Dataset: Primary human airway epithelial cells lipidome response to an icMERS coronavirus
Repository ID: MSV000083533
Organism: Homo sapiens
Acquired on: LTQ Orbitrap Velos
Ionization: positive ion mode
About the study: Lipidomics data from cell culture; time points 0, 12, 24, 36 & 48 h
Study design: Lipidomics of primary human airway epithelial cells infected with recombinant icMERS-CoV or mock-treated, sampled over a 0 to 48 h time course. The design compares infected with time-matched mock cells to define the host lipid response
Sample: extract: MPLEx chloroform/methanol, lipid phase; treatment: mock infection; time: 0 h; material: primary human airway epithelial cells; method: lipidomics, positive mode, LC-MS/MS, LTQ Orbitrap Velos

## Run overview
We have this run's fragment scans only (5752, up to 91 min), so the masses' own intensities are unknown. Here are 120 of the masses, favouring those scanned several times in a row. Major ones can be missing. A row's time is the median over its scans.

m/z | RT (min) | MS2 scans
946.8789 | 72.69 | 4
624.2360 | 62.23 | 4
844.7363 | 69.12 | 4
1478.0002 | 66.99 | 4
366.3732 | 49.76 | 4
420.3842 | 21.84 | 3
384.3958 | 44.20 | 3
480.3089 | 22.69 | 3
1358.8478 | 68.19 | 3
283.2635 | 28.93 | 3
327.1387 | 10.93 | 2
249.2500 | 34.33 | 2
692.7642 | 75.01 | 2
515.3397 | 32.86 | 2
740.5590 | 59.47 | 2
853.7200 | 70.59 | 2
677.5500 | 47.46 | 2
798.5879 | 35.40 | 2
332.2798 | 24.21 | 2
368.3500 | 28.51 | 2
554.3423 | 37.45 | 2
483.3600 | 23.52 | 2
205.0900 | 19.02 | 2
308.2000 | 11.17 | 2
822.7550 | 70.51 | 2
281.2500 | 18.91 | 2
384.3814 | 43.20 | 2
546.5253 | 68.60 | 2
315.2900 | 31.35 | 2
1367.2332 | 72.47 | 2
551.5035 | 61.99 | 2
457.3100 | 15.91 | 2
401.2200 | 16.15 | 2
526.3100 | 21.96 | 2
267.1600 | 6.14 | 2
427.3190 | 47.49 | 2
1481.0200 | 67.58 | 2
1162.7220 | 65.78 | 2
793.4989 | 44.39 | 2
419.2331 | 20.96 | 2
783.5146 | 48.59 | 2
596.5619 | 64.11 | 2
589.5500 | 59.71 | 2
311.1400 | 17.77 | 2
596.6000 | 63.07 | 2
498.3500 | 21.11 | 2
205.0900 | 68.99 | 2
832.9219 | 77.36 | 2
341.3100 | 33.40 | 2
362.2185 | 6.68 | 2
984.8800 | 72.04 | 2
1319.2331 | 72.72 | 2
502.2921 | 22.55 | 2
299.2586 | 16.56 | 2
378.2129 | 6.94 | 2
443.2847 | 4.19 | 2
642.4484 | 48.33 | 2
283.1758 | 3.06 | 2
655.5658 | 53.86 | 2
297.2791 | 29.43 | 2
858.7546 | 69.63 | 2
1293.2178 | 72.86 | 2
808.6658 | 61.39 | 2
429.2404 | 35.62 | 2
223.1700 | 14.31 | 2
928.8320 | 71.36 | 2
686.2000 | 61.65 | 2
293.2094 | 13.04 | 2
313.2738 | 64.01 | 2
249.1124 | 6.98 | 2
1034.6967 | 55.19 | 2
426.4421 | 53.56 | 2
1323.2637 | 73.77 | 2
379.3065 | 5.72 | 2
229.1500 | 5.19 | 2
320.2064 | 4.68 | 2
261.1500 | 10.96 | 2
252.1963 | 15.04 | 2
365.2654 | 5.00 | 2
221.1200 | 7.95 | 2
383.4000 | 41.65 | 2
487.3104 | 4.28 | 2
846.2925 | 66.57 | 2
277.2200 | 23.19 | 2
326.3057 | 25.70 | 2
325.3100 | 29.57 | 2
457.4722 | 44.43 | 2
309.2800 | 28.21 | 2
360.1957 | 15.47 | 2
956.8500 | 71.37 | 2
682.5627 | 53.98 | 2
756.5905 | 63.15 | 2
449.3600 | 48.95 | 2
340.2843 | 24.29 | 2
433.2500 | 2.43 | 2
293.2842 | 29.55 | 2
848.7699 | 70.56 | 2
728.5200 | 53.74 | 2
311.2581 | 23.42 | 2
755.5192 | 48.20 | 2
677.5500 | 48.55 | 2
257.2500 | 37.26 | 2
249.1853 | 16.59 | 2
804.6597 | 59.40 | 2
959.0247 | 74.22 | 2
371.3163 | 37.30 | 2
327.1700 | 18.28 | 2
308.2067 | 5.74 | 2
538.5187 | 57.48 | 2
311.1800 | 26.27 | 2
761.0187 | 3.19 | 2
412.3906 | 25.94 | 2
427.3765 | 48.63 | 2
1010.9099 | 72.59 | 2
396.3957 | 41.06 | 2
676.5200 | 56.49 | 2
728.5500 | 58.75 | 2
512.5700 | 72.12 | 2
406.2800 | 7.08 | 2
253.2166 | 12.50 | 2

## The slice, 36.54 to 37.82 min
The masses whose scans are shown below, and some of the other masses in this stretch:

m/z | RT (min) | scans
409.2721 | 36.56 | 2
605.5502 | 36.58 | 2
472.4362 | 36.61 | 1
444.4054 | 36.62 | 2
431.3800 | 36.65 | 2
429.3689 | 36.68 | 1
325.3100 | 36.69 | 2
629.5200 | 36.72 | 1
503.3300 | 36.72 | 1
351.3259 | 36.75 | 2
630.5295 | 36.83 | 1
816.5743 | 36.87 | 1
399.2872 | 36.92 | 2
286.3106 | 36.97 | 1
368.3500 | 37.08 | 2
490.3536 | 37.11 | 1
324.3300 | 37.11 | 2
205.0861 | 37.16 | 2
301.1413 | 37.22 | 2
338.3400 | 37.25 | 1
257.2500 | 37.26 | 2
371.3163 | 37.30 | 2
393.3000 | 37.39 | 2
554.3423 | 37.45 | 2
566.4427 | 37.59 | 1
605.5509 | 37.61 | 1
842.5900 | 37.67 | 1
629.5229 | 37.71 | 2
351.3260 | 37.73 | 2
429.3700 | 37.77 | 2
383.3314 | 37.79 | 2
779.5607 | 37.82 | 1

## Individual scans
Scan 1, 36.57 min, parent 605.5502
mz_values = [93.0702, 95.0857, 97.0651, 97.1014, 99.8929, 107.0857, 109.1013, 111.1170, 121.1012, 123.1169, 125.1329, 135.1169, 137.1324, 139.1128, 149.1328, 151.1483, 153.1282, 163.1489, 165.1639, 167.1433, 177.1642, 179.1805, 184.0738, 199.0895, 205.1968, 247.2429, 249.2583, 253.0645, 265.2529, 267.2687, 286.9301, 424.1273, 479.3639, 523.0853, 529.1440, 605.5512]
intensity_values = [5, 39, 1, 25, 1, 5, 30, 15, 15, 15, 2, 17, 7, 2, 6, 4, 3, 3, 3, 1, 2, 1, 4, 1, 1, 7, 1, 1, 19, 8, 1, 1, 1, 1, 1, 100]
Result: Composition C39H73O4+; not identified further. Class: Glycerolipids.
Peak assignments:
  m/z 93.0702 C7H9+
  m/z 95.0857 C7H11+
  m/z 97.1014 C7H13+
  m/z 107.0857 C8H11+
  m/z 109.1013 C8H13+
  m/z 111.1170 C8H15+
  m/z 121.1012 C9H13+
  m/z 123.1169 C9H15+
  m/z 135.1169 C10H15+
  m/z 137.1324 C10H17+
  m/z 139.1128 C9H15O+
  m/z 149.1328 C11H17+
  m/z 151.1483 C11H19+
  m/z 153.1282 C10H17O+
  m/z 163.1489 C12H19+
  m/z 165.1639 C12H21+
  m/z 247.2429 C18H31+
  m/z 265.2529 C18H33O+
  m/z 267.2687 C18H35O+
  m/z 605.5512 C39H73O4+ precursor

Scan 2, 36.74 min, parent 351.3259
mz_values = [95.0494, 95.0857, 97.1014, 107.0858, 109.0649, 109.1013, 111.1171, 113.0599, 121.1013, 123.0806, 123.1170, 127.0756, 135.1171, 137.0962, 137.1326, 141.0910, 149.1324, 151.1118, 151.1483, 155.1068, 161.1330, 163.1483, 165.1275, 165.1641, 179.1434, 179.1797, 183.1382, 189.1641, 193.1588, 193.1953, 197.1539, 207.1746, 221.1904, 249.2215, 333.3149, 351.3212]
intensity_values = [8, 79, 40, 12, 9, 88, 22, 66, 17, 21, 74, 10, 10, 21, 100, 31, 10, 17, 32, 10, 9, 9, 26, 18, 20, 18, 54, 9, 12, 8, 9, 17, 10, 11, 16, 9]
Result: Composition C23H43O2+; not identified further.
Peak assignments:
  m/z 95.0494 C6H7O+
  m/z 95.0857 C7H11+
  m/z 97.1014 C7H13+
  m/z 107.0858 C8H11+
  m/z 109.0649 C7H9O+
  m/z 109.1013 C8H13+
  m/z 111.1171 C8H15+
  m/z 113.0599 C6H9O2+
  m/z 121.1013 C9H13+
  m/z 123.0806 C8H11O+
  m/z 123.1170 C9H15+
  m/z 127.0756 C7H11O2+
  m/z 135.1171 C10H15+
  m/z 137.0962 C9H13O+
  m/z 137.1326 C10H17+
  m/z 141.0910 C8H13O2+
  m/z 149.1324 C11H17+
  m/z 151.1118 C10H15O+
  m/z 151.1483 C11H19+
  m/z 155.1068 C9H15O2+
  m/z 161.1330 C12H17+
  m/z 163.1483 C12H19+
  m/z 165.1275 C11H17O+
  m/z 165.1641 C12H21+
  m/z 179.1434 C12H19O+
  m/z 179.1797 C13H23+
  m/z 183.1382 C11H19O2+
  m/z 189.1641 C14H21+
  m/z 193.1588 C13H21O+
  m/z 193.1953 C14H25+
  m/z 197.1539 C12H21O2+
  m/z 207.1746 C14H23O+
  m/z 221.1904 C15H25O+
  m/z 249.2215 C17H29O+
  m/z 333.3149 C23H41O+

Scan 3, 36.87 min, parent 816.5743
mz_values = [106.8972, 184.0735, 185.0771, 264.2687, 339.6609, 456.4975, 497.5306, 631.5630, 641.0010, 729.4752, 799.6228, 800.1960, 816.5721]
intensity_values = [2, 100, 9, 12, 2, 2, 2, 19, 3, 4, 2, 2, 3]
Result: [M+H]+ of PS 38:2, C44H82NO10P.
Peak assignments:
  m/z 184.0735 C5H15NO4P+
  m/z 264.2687 C18H34N+
  m/z 729.4752 C39H70O10P+
  m/z 816.5721 C44H83NO10P+ precursor

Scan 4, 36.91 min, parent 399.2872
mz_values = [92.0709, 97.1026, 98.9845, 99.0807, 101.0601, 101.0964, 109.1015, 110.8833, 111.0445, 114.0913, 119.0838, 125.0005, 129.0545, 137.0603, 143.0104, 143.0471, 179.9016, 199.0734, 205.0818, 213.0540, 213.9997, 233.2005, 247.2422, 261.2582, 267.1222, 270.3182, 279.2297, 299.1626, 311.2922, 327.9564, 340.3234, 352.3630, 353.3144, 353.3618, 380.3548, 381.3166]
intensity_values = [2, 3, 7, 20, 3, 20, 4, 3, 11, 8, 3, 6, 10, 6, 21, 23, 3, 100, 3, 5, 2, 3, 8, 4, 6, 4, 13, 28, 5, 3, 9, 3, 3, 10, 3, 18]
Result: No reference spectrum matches. Formula candidates: C24H40NaO3+, score 0.24. Small ions: 111.0445 C6H7O2+, 101.0964 C6H13O+, 99.0807 C6H11O+.

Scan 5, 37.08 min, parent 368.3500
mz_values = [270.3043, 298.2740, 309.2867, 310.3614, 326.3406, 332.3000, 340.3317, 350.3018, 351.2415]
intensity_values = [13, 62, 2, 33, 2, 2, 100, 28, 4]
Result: Composition C23H46NO2+; not identified further. A better scan would help confirm this.

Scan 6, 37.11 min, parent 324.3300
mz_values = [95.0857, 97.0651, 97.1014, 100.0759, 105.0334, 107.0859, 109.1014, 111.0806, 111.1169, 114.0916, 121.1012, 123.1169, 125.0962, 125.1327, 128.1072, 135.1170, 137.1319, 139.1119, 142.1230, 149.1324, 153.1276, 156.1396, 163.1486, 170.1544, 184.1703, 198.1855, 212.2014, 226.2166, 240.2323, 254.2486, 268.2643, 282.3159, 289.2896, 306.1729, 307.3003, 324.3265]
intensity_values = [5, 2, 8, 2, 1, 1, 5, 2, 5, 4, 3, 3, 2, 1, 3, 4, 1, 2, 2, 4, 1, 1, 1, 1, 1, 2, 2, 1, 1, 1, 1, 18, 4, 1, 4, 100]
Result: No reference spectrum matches. No formula scored well. Small ions: 123.1169 C9H15+, 121.1012 C9H13+, 111.1169 C8H15+, 109.1014 C8H13+, 107.0859 C8H11+, 97.1014 C7H13+, 97.0651 C6H9O+, 95.0857 C7H11+.

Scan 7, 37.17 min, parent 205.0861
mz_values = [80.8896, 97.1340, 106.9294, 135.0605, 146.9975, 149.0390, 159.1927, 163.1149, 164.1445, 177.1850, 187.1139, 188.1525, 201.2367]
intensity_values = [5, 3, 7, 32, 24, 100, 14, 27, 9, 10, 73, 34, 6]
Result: Tentative composition C12H13O3+. Much of the strong signal is not assigned to this ion.

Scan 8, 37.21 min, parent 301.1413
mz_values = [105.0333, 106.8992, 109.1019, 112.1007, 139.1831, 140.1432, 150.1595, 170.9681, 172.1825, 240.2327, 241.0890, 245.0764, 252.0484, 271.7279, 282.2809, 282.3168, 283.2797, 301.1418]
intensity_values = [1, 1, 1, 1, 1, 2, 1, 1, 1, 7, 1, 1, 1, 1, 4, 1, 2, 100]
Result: Tentative composition C16H22NaO4+. A better scan would help confirm this.

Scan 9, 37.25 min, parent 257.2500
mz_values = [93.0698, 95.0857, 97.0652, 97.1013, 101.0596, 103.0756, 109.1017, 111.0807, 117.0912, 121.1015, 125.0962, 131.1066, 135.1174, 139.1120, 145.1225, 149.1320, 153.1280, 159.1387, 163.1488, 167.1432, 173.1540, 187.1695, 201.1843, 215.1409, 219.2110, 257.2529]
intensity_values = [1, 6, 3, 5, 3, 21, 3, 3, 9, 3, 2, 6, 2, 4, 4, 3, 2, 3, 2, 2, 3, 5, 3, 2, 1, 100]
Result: Tentative composition C16H33O2+.
Peak assignments:
  m/z 93.0698 C7H9+
  m/z 95.0857 C7H11+
  m/z 97.0652 C6H9O+
  m/z 97.1013 C7H13+
  m/z 101.0596 C5H9O2+
  m/z 103.0756 C5H11O2+
  m/z 109.1017 C8H13+
  m/z 111.0807 C7H11O+
  m/z 117.0912 C6H13O2+
  m/z 121.1015 C9H13+
  m/z 125.0962 C8H13O+
  m/z 131.1066 C7H15O2+
  m/z 135.1174 C10H15+
  m/z 139.1120 C9H15O+
  m/z 145.1225 C8H17O2+
  m/z 159.1387 C9H19O2+
  m/z 173.1540 C10H21O2+
  m/z 187.1695 C11H23O2+
  m/z 201.1843 C12H25O2+
Candidates for C16H32O2 [M+H]+, with the chance of each:
  Methyl pentadecanoate, CCCCCCCCCCCCCCC(=O)OC: 0.18
  something else: 0.82

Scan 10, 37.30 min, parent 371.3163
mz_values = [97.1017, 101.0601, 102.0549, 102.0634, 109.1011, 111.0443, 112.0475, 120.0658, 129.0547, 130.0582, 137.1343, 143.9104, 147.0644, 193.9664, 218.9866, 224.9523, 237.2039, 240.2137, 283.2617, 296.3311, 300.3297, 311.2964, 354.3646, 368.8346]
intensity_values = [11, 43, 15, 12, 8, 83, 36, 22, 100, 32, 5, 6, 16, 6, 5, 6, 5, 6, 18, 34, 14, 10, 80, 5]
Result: Composition C22H43O4+; not identified further.

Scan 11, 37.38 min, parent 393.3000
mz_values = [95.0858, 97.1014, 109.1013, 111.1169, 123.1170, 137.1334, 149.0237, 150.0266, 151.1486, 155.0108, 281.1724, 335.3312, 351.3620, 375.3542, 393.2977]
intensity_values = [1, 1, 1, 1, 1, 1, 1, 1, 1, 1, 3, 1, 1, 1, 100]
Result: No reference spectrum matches. No formula scored well. Small ions: 151.1486 C11H19+, 137.1334 C10H17+, 123.1170 C9H15+, 111.1169 C8H15+, 109.1013 C8H13+, 97.1014 C7H13+, 95.0858 C7H11+.

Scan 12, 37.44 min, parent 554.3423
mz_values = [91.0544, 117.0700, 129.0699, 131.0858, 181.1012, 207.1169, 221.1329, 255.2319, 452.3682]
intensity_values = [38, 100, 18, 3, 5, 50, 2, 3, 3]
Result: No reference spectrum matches. Formula candidates: C30H53NO4PS+, score 0.85. The first would be C30H52NO4PS as [M+H]+. If C30H53NO4PS+: peaks explained: 207.1169 C16H15+, 181.1012 C14H13+, 129.0699 C10H9+, 117.0700 C9H9+, 91.0544 C7H7+.

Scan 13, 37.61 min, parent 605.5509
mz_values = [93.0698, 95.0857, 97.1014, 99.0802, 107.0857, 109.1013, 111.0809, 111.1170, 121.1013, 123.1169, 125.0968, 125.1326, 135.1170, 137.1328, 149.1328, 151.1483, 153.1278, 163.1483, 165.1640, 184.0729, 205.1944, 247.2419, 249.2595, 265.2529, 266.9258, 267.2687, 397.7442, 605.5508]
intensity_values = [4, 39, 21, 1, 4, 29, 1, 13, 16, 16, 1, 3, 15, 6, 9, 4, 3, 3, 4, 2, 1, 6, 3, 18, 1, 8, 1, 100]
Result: Composition C39H73O4+; not identified further. Class: Glycerolipids.
Peak assignments:
  m/z 93.0698 C7H9+
  m/z 95.0857 C7H11+
  m/z 97.1014 C7H13+
  m/z 107.0857 C8H11+
  m/z 109.1013 C8H13+
  m/z 111.1170 C8H15+
  m/z 121.1013 C9H13+
  m/z 123.1169 C9H15+
  m/z 125.1326 C9H17+
  m/z 135.1170 C10H15+
  m/z 137.1328 C10H17+
  m/z 149.1328 C11H17+
  m/z 151.1483 C11H19+
  m/z 153.1278 C10H17O+
  m/z 163.1483 C12H19+
  m/z 165.1640 C12H21+
  m/z 247.2419 C18H31+
  m/z 249.2595 C18H33+
  m/z 265.2529 C18H33O+
  m/z 267.2687 C18H35O+
  m/z 605.5508 C39H73O4+ precursor

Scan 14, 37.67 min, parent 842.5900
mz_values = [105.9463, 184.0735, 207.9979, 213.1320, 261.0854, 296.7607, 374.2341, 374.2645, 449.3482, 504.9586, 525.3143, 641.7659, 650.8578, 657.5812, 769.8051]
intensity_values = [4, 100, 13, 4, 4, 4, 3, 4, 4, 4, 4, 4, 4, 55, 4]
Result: phosphatidylserine; PS 40:3; C46H84NO10P; [M+H]+.
Peak assignments:
  m/z 449.3482 C24H49O7+
  m/z 657.5812 C43H77O4+

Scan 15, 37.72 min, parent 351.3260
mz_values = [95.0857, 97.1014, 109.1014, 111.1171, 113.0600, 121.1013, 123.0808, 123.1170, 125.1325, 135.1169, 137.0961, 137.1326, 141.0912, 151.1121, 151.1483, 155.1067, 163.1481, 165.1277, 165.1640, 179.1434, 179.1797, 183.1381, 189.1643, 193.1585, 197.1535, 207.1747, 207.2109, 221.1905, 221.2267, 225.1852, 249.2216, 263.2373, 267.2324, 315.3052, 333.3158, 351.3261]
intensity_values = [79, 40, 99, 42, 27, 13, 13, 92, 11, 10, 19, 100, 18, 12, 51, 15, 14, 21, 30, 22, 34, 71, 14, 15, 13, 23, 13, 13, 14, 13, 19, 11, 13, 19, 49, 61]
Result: Composition C23H43O2+; not identified further.
Peak assignments:
  m/z 95.0857 C7H11+
  m/z 97.1014 C7H13+
  m/z 109.1014 C8H13+
  m/z 111.1171 C8H15+
  m/z 113.0600 C6H9O2+
  m/z 121.1013 C9H13+
  m/z 123.0808 C8H11O+
  m/z 123.1170 C9H15+
  m/z 125.1325 C9H17+
  m/z 135.1169 C10H15+
  m/z 137.0961 C9H13O+
  m/z 137.1326 C10H17+
  m/z 141.0912 C8H13O2+
  m/z 151.1121 C10H15O+
  m/z 151.1483 C11H19+
  m/z 155.1067 C9H15O2+
  m/z 163.1481 C12H19+
  m/z 165.1277 C11H17O+
  m/z 165.1640 C12H21+
  m/z 179.1434 C12H19O+
  m/z 179.1797 C13H23+
  m/z 183.1381 C11H19O2+
  m/z 189.1643 C14H21+
  m/z 193.1585 C13H21O+
  m/z 197.1535 C12H21O2+
  m/z 207.1747 C14H23O+
  m/z 207.2109 C15H27+
  m/z 221.1905 C15H25O+
  m/z 221.2267 C16H29+
  m/z 225.1852 C14H25O2+
  m/z 249.2216 C17H29O+
  m/z 263.2373 C18H31O+
  m/z 267.2324 C17H31O2+
  m/z 315.3052 C23H39+
  m/z 333.3158 C23H41O+
  m/z 351.3261 C23H43O2+ precursor

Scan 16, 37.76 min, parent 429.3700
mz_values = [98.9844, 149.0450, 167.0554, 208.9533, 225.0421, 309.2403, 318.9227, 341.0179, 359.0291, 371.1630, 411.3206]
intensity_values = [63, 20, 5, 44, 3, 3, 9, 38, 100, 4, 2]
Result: Likely siloxane background ion.

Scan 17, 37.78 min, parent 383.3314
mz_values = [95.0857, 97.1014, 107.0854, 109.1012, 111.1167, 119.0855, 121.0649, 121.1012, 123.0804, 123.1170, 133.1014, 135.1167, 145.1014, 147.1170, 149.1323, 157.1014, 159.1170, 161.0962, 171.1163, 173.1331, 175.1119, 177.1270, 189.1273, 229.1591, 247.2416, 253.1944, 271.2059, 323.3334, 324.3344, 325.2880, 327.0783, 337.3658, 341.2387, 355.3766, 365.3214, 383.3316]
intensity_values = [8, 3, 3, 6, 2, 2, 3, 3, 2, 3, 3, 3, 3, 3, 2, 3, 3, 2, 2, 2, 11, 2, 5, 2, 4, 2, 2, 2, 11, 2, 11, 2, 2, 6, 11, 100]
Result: Tentative composition C27H43O+.
Peak assignments:
  m/z 95.0857 C7H11+
  m/z 97.1014 C7H13+
  m/z 107.0854 C8H11+
  m/z 109.1012 C8H13+
  m/z 111.1167 C8H15+
  m/z 119.0855 C9H11+
  m/z 121.0649 C8H9O+
  m/z 121.1012 C9H13+
  m/z 123.0804 C8H11O+
  m/z 123.1170 C9H15+
  m/z 133.1014 C10H13+
  m/z 135.1167 C10H15+
  m/z 145.1014 C11H13+
  m/z 147.1170 C11H15+
  m/z 149.1323 C11H17+
  m/z 157.1014 C12H13+
  m/z 159.1170 C12H15+
  m/z 161.0962 C11H13O+
  m/z 171.1163 C13H15+
  m/z 173.1331 C13H17+
  m/z 175.1119 C12H15O+
  m/z 177.1270 C12H17O+
  m/z 189.1273 C13H17O+
  m/z 229.1591 C16H21O+
  m/z 247.2416 C18H31+
  m/z 253.1944 C19H25+
  m/z 271.2059 C19H27O+
  m/z 325.2880 C24H37+
  m/z 365.3214 C27H41+
  m/z 383.3316 C27H43O+ precursor

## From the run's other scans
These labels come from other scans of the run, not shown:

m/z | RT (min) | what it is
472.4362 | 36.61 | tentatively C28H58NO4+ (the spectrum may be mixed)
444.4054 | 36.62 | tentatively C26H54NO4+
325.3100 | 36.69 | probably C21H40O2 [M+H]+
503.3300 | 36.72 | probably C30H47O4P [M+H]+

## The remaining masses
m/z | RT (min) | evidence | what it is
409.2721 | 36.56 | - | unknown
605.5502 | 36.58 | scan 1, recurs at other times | C39H73O4+ (perhaps background, or a peak's tail)
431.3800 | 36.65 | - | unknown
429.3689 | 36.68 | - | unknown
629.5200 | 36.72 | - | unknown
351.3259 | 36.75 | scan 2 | C23H43O2+
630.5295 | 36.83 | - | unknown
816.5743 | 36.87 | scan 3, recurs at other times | PS 38:2, C44H82NO10P [M+H]+ (perhaps background, or a peak's tail)
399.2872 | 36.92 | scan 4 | unknown
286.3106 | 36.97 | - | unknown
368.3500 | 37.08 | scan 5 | probably C23H46NO2+
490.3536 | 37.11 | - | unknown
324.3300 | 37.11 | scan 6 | unknown
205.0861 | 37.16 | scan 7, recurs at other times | tentatively C12H13O3+ (the spectrum may be mixed) (perhaps background, or a peak's tail)
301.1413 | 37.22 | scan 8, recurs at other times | tentatively C16H22NaO4+ (perhaps background, or a peak's tail)
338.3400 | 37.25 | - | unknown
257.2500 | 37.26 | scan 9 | tentatively C16H33O2+
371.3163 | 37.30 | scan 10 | probably C22H43O4+
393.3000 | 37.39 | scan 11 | unknown
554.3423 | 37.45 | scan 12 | unknown
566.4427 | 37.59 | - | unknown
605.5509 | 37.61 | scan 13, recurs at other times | C39H73O4+ (perhaps background, or a peak's tail)
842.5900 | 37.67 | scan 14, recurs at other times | PS 40:3, C46H84NO10P [M+H]+ (perhaps background, or a peak's tail)
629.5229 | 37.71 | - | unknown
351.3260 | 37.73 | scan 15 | C23H43O2+
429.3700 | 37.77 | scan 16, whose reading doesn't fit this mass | unknown
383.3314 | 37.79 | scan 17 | tentatively C27H43O+
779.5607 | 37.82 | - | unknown